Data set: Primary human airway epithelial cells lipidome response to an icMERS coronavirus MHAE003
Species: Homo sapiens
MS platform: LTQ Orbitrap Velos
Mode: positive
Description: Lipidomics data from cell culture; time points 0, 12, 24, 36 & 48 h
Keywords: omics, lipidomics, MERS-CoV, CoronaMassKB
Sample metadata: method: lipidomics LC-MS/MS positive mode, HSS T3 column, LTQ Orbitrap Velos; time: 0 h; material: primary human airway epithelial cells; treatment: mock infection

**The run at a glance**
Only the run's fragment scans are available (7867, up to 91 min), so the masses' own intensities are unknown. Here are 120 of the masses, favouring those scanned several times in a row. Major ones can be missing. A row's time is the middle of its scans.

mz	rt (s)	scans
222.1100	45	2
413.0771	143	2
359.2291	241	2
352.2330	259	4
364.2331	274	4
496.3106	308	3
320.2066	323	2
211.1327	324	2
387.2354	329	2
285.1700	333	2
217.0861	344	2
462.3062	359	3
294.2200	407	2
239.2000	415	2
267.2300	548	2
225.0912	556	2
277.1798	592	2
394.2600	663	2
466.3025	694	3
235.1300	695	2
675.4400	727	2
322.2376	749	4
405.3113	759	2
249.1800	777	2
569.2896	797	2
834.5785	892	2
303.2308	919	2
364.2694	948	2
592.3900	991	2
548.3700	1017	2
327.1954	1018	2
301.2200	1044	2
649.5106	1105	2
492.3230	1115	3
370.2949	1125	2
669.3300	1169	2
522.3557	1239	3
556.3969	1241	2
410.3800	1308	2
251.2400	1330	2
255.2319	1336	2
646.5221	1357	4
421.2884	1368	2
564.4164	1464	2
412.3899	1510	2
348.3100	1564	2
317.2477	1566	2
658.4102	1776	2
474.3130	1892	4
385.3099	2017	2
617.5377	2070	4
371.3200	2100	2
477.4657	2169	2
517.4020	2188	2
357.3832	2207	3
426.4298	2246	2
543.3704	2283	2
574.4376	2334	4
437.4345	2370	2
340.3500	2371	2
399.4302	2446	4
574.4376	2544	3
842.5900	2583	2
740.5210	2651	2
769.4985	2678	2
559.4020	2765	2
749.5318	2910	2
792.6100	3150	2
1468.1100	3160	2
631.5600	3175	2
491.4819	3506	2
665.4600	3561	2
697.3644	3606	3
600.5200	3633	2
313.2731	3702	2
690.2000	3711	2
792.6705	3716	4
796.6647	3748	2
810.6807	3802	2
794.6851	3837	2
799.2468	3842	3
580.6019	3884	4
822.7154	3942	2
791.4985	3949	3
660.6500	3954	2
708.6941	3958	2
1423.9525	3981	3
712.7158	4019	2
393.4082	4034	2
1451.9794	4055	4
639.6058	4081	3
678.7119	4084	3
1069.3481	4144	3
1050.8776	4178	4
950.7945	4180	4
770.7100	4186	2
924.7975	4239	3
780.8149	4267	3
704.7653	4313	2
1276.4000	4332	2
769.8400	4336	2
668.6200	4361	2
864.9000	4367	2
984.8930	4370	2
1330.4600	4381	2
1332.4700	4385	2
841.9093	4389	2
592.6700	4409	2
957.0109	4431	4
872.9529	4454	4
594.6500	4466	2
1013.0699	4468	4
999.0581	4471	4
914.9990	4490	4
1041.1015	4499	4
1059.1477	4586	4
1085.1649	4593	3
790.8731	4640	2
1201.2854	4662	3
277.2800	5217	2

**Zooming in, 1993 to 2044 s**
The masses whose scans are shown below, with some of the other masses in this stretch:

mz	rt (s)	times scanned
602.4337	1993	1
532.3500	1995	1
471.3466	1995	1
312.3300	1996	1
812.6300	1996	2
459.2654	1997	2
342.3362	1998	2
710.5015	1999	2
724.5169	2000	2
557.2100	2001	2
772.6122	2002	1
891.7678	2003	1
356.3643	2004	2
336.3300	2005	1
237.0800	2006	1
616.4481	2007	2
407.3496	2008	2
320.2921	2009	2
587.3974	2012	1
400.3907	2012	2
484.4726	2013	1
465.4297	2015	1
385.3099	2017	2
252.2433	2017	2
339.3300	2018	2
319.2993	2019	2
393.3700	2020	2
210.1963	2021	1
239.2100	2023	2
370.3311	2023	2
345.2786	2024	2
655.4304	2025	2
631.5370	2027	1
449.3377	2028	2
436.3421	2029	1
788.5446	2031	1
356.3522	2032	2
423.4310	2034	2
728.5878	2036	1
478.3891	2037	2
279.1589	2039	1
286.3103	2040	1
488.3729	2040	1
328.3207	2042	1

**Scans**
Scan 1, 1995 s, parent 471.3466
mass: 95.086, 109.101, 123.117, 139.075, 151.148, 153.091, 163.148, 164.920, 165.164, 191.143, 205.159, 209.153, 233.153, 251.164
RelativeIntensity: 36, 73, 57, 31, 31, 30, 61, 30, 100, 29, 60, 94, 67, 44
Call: Likely formula C30H46O4 ([M+H]+, ion C30H47O4+).
Assigned peaks: 95.086 = C7H11+; 109.101 = C8H13+; 123.117 = C9H15+; 139.075 = C8H11O2+; 151.148 = C11H19+; 153.091 = C9H13O2+; 163.148 = C12H19+; 165.164 = C12H21+; 191.143 = C13H19O+; 205.159 = C14H21O+; 209.153 = C13H21O2+; 233.153 = C15H21O2+; 251.164 = C15H23O3+

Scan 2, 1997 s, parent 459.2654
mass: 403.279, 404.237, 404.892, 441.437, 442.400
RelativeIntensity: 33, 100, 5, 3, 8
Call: Formula candidates: C27H40O4P+, score 0.12.

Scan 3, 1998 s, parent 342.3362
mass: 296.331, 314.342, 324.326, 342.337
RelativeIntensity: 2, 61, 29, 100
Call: Likely formula C21H43NO2 ([M+H]+, ion C21H44NO2+).
Assigned peaks: 314.342 = C20H44NO+; 324.326 = C21H42NO+; 342.337 = C21H44NO2+ (precursor)

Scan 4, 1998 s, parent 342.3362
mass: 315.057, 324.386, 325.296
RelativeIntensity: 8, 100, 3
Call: Tentative composition C21H44NO2+. Much of the strong signal is not assigned to this ion.

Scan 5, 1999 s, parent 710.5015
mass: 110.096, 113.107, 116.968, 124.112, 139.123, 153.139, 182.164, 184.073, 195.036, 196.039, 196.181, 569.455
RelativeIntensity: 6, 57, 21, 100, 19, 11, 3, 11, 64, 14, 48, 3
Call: By mass alone: 153.139 C9H17N2+, 139.123 C8H15N2+, 124.112 C8H14N+, 113.107 C6H13N2+, 110.096 C7H12N+.

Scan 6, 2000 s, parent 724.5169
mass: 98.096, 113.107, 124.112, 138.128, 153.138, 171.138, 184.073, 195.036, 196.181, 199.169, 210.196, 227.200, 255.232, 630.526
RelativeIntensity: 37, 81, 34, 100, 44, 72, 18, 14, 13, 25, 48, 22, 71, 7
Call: By mass alone: 153.138 C9H17N2+, 138.128 C9H16N+, 124.112 C8H14N+, 113.107 C6H13N2+, 98.096 C6H12N+.

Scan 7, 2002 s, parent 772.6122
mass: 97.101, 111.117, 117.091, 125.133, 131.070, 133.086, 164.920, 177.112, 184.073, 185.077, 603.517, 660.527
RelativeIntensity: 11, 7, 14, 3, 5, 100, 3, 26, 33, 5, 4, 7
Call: By mass alone: 111.117 C8H15+, 97.101 C7H13+.

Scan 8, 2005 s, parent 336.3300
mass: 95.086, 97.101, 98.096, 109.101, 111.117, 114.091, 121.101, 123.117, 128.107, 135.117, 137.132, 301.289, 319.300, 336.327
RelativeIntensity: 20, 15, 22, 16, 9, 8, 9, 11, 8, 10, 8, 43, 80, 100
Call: By mass alone: 135.117 C10H15+, 123.117 C9H15+, 121.101 C9H13+, 111.117 C8H15+, 109.101 C8H13+, 98.096 C6H12N+, 97.101 C7H13+, 95.086 C7H11+.

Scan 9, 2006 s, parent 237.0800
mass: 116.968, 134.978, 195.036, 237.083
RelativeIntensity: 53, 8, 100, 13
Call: Likely inorganic or metal-containing ion.

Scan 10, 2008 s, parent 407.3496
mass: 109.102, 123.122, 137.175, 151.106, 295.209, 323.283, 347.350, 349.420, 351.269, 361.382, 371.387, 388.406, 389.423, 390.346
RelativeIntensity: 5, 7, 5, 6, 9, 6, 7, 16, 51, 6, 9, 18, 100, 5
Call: Tentative composition C24H48NaO3+. A better scan would help confirm this. Much of the strong signal is not assigned to this ion.

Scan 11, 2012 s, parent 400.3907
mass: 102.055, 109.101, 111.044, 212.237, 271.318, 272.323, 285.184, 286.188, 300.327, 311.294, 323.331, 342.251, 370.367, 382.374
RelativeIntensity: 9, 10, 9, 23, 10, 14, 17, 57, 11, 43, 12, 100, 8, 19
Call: By mass alone: 109.101 C8H13+, 102.055 C4H8NO2+.

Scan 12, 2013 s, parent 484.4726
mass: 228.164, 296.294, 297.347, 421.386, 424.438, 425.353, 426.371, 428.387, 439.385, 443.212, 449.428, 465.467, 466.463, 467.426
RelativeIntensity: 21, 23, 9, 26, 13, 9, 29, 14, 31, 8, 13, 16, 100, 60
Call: Tentative composition C30H62NO3+.

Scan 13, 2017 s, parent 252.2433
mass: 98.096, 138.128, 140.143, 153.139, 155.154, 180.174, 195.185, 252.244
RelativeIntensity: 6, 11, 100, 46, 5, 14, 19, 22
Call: Likely formula C15H29N3 ([M+H]+, ion C15H30N3+).
Assigned peaks: 98.096 = C6H12N+; 138.128 = C9H16N+; 140.143 = C9H18N+; 153.139 = C9H17N2+; 155.154 = C9H19N2+; 180.174 = C12H22N+; 195.185 = C12H23N2+; 252.244 = C15H30N3+ (precursor)

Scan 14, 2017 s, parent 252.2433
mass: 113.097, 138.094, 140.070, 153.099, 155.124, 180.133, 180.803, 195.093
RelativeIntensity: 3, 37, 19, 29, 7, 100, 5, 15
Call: The ion is C15H30N3+. A better scan would help confirm this. Much of the strong signal is not assigned to this ion.

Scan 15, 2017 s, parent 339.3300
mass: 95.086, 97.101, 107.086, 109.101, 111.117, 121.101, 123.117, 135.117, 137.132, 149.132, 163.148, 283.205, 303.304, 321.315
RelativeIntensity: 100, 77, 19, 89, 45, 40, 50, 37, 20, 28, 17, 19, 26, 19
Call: By mass alone: 137.132 C10H17+, 135.117 C10H15+, 123.117 C9H15+, 121.101 C9H13+, 111.117 C8H15+, 109.101 C8H13+, 107.086 C8H11+, 97.101 C7H13+, 95.086 C7H11+.

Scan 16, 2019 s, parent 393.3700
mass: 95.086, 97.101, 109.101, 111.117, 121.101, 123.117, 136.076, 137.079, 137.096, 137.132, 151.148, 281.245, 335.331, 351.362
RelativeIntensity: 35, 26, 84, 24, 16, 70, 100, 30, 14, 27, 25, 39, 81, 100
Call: Precursor loses C2H2O to 351.362. By mass alone: 151.148 C11H19+, 137.132 C10H17+, 123.117 C9H15+, 121.101 C9H13+, 111.117 C8H15+, 109.101 C8H13+, 97.101 C7H13+, 95.086 C7H11+.

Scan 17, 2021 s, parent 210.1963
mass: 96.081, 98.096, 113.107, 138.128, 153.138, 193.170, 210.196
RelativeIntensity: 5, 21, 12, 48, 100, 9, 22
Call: Likely formula C12H23N3 ([M+H]+, ion C12H24N3+).
Assigned peaks: 96.081 = C6H10N+; 98.096 = C6H12N+; 113.107 = C6H13N2+; 138.128 = C9H16N+; 153.138 = C9H17N2+; 193.170 = C12H21N2+; 210.196 = C12H24N3+ (precursor)

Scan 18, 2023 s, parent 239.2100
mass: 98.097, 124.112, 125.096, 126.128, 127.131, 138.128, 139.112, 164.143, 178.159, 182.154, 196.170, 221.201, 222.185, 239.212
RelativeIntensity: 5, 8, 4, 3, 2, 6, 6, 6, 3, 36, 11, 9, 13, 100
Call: The ion is C14H27N2O+.
Assigned peaks: 98.097 = C6H12N+; 124.112 = C8H14N+; 125.096 = C8H13O+; 126.128 = C8H16N+; 138.128 = C9H16N+; 139.112 = C9H15O+; 164.143 = C11H18N+; 178.159 = C12H20N+; 182.154 = C11H20NO+; 196.170 = C12H22NO+; 221.201 = C14H25N2+; 222.185 = C14H24NO+; 239.212 = C14H27N2O+ (precursor)

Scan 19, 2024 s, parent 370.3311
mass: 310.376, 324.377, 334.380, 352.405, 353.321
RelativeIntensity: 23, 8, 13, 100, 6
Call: Tentative composition C22H44NO3+. A better scan would help confirm this. Much of the strong signal is not assigned to this ion.

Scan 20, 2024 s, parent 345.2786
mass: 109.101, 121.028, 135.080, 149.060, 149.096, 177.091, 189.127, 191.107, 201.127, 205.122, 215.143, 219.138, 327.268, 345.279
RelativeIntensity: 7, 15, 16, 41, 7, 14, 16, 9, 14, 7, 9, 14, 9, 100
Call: The ion is C23H37O2+.
Assigned peaks: 109.101 = C8H13+; 121.028 = C7H5O2+; 135.080 = C9H11O+; 149.060 = C9H9O2+; 149.096 = C10H13O+; 177.091 = C11H13O2+; 189.127 = C13H17O+; 191.107 = C12H15O2+; 201.127 = C14H17O+; 205.122 = C13H17O2+; 215.143 = C15H19O+; 219.138 = C14H19O2+; 327.268 = C23H35O+; 345.279 = C23H37O2+ (precursor)

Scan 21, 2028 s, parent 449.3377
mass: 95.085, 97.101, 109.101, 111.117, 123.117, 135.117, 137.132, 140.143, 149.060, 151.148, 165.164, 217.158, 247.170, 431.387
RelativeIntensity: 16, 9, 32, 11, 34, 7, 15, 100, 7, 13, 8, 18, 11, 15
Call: Formula candidates: C26H45N2O4+, score 0.38. By mass alone: 165.164 C12H21+, 151.148 C11H19+, 140.143 C9H18N+, 137.132 C10H17+, 135.117 C10H15+, 123.117 C9H15+, 111.117 C8H15+, 109.101 C8H13+, 97.101 C7H13+, 95.085 C7H11+.

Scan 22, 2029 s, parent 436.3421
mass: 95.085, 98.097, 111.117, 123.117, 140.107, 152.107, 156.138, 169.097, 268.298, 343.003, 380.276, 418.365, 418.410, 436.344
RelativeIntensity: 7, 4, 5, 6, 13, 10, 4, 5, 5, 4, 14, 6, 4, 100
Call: Tentative composition C26H46NO4+.
Assigned peaks: 95.085 = C7H11+; 98.097 = C6H12N+; 111.117 = C8H15+; 123.117 = C9H15+; 140.107 = C8H14NO+; 152.107 = C9H14NO+; 156.138 = C9H18NO+; 268.298 = C18H38N+; 436.344 = C26H46NO4+ (precursor)

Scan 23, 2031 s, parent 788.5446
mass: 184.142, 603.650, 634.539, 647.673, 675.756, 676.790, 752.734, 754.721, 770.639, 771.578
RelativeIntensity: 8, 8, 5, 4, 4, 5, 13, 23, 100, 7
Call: Tentative composition C42H79NO10P+. A better scan would help confirm this. Much of the strong signal is not assigned to this ion.

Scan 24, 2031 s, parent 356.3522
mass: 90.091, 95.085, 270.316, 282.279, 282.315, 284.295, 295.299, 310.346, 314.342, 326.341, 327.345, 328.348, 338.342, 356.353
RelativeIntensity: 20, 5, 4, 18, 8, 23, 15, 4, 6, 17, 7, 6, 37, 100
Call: Likely formula C22H45NO2 ([M+H]+, ion C22H46NO2+).
Assigned peaks: 90.091 = C4H12NO+; 95.085 = C7H11+; 270.316 = C18H40N+; 282.279 = C18H36NO+; 282.315 = C19H40N+; 284.295 = C18H38NO+; 295.299 = C20H39O+; 310.346 = C21H44N+; 314.342 = C20H44NO+; 326.341 = C21H44NO+; 338.342 = C22H44NO+; 356.353 = C22H46NO2+ (precursor)

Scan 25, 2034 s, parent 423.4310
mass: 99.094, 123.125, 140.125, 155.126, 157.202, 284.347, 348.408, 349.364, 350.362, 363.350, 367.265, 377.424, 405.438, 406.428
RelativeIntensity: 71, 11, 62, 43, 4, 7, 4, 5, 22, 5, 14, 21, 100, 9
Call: Tentative composition C27H55N2O+. A better scan would help confirm this. Much of the strong signal is not assigned to this ion.

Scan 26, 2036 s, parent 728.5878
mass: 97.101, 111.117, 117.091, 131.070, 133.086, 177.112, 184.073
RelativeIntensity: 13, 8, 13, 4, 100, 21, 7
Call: [M+NH4]+ of C38H78O11; a weak lead is CCCCCCCCCCCCCCCCCCOCCOCCOCCOCCOCCOCCOCCOCCOCCOCCO or something close to it. Likely class: Organooxygen compounds.
Assigned peaks: 97.101 = C7H13+; 111.117 = C8H15+; 117.091 = C6H13O2+; 131.070 = C6H11O3+

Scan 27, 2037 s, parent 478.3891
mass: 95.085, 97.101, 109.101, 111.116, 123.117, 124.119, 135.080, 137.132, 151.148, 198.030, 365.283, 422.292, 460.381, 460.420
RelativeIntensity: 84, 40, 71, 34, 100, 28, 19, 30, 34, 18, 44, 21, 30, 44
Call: Tentative composition C29H52NO4+.
Assigned peaks: 95.085 = C7H11+; 97.101 = C7H13+; 109.101 = C8H13+; 111.116 = C8H15+; 123.117 = C9H15+; 135.080 = C9H11O+; 137.132 = C10H17+; 151.148 = C11H19+; 365.283 = C26H37O+; 460.381 = C29H50NO3+

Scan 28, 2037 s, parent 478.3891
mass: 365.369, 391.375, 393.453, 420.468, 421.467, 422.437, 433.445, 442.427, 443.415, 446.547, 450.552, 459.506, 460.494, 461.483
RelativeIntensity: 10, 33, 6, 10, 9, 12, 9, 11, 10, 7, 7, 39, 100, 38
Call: Tentative composition C29H52NO4+. A better scan would help confirm this. Much of the strong signal is not assigned to this ion.

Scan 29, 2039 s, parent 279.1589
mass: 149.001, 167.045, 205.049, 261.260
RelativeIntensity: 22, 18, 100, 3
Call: Tentative composition C16H23O4+. A better scan would help confirm this. Much of the strong signal is not assigned to this ion.

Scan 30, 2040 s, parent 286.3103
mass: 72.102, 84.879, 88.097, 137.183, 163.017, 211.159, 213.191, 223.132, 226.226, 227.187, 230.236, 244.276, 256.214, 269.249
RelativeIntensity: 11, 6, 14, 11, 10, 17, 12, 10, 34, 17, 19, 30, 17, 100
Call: Tentative composition C18H40NO+.

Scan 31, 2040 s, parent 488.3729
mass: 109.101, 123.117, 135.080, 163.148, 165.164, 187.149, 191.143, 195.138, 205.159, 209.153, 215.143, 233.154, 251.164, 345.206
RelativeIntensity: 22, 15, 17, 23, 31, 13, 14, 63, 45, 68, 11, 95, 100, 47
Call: The ion is C30H50NO4+.
Assigned peaks: 109.101 = C8H13+; 123.117 = C9H15+; 135.080 = C9H11O+; 163.148 = C12H19+; 165.164 = C12H21+; 187.149 = C14H19+; 191.143 = C13H19O+; 195.138 = C12H19O2+; 205.159 = C14H21O+; 209.153 = C13H21O2+; 215.143 = C15H19O+; 233.154 = C15H21O2+; 251.164 = C15H23O3+; 345.206 = C21H29O4+

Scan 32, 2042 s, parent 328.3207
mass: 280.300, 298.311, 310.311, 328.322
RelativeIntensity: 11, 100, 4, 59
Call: Likely formula C20H41NO2 ([M+H]+, ion C20H42NO2+).
Candidates for C20H41NO2 [M+H]+, with the chance of each: NAE 18:0, CCCCCCCCCCCCCCCCCC(=O)NCCO (24%); N,N-Dimethylsphingosine, CCCCCCCCCCCCCC=CC(O)C(CO)N(C)C (3%); none of these (73%)
Assigned peaks: 280.300 = C19H38N+; 298.311 = C19H40NO+; 328.322 = C20H42NO2+ (precursor)

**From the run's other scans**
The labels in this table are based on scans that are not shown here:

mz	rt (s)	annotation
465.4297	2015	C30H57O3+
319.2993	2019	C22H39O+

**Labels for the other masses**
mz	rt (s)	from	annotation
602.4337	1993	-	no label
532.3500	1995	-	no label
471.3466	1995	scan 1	probably C30H46O4 [M+H]+
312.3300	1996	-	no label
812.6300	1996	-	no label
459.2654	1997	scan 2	no label
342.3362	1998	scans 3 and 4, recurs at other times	probably C21H43NO2 [M+H]+ (perhaps background, or a peak's tail)
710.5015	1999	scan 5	no label
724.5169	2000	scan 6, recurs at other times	no label (perhaps background, or a peak's tail)
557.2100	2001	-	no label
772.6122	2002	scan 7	no label
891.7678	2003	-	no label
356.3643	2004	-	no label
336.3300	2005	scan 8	no label
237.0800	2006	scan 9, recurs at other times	probably an inorganic or metal-containing ion (perhaps background, or a peak's tail)
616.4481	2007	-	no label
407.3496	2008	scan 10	tentatively C24H48NaO3+ (the spectrum may be mixed)
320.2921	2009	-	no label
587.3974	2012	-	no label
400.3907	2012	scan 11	no label
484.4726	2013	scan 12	tentatively C30H62NO3+
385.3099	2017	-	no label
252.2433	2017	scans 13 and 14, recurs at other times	probably C15H29N3 [M+H]+ (perhaps background, or a peak's tail)
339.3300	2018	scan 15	no label
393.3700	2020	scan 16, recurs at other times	no label (perhaps background, or a peak's tail)
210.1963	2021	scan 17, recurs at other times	probably C12H23N3 [M+H]+ (perhaps background, or a peak's tail)
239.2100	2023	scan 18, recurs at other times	C14H27N2O+ (perhaps background, or a peak's tail)
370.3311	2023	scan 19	tentatively C22H44NO3+ (the spectrum may be mixed)
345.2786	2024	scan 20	C23H37O2+
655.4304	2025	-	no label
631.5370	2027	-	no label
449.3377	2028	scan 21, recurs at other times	no label (perhaps background, or a peak's tail)
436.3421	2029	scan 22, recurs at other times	tentatively C26H46NO4+ (perhaps background, or a peak's tail)
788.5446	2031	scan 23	tentatively C42H79NO10P+ (the spectrum may be mixed)
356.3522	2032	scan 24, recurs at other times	probably C22H45NO2 [M+H]+ (perhaps background, or a peak's tail)
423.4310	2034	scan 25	tentatively C27H55N2O+ (the spectrum may be mixed)
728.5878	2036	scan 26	tentatively CCCCCCCCCCCCCCCCCCOCCOCCOCCOCCOCCOCCOCCOCCOCCOCCO or an isomer, C38H78O11 [M+NH4]+, usually a lab contaminant
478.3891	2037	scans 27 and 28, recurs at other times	tentatively C29H52NO4+ (perhaps background, or a peak's tail)
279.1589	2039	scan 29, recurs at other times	tentatively C16H23O4+ (the spectrum may be mixed) (perhaps background, or a peak's tail)
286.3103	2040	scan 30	tentatively C18H40NO+
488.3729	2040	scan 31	C30H50NO4+
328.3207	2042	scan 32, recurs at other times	probably C20H41NO2 [M+H]+ (perhaps background, or a peak's tail)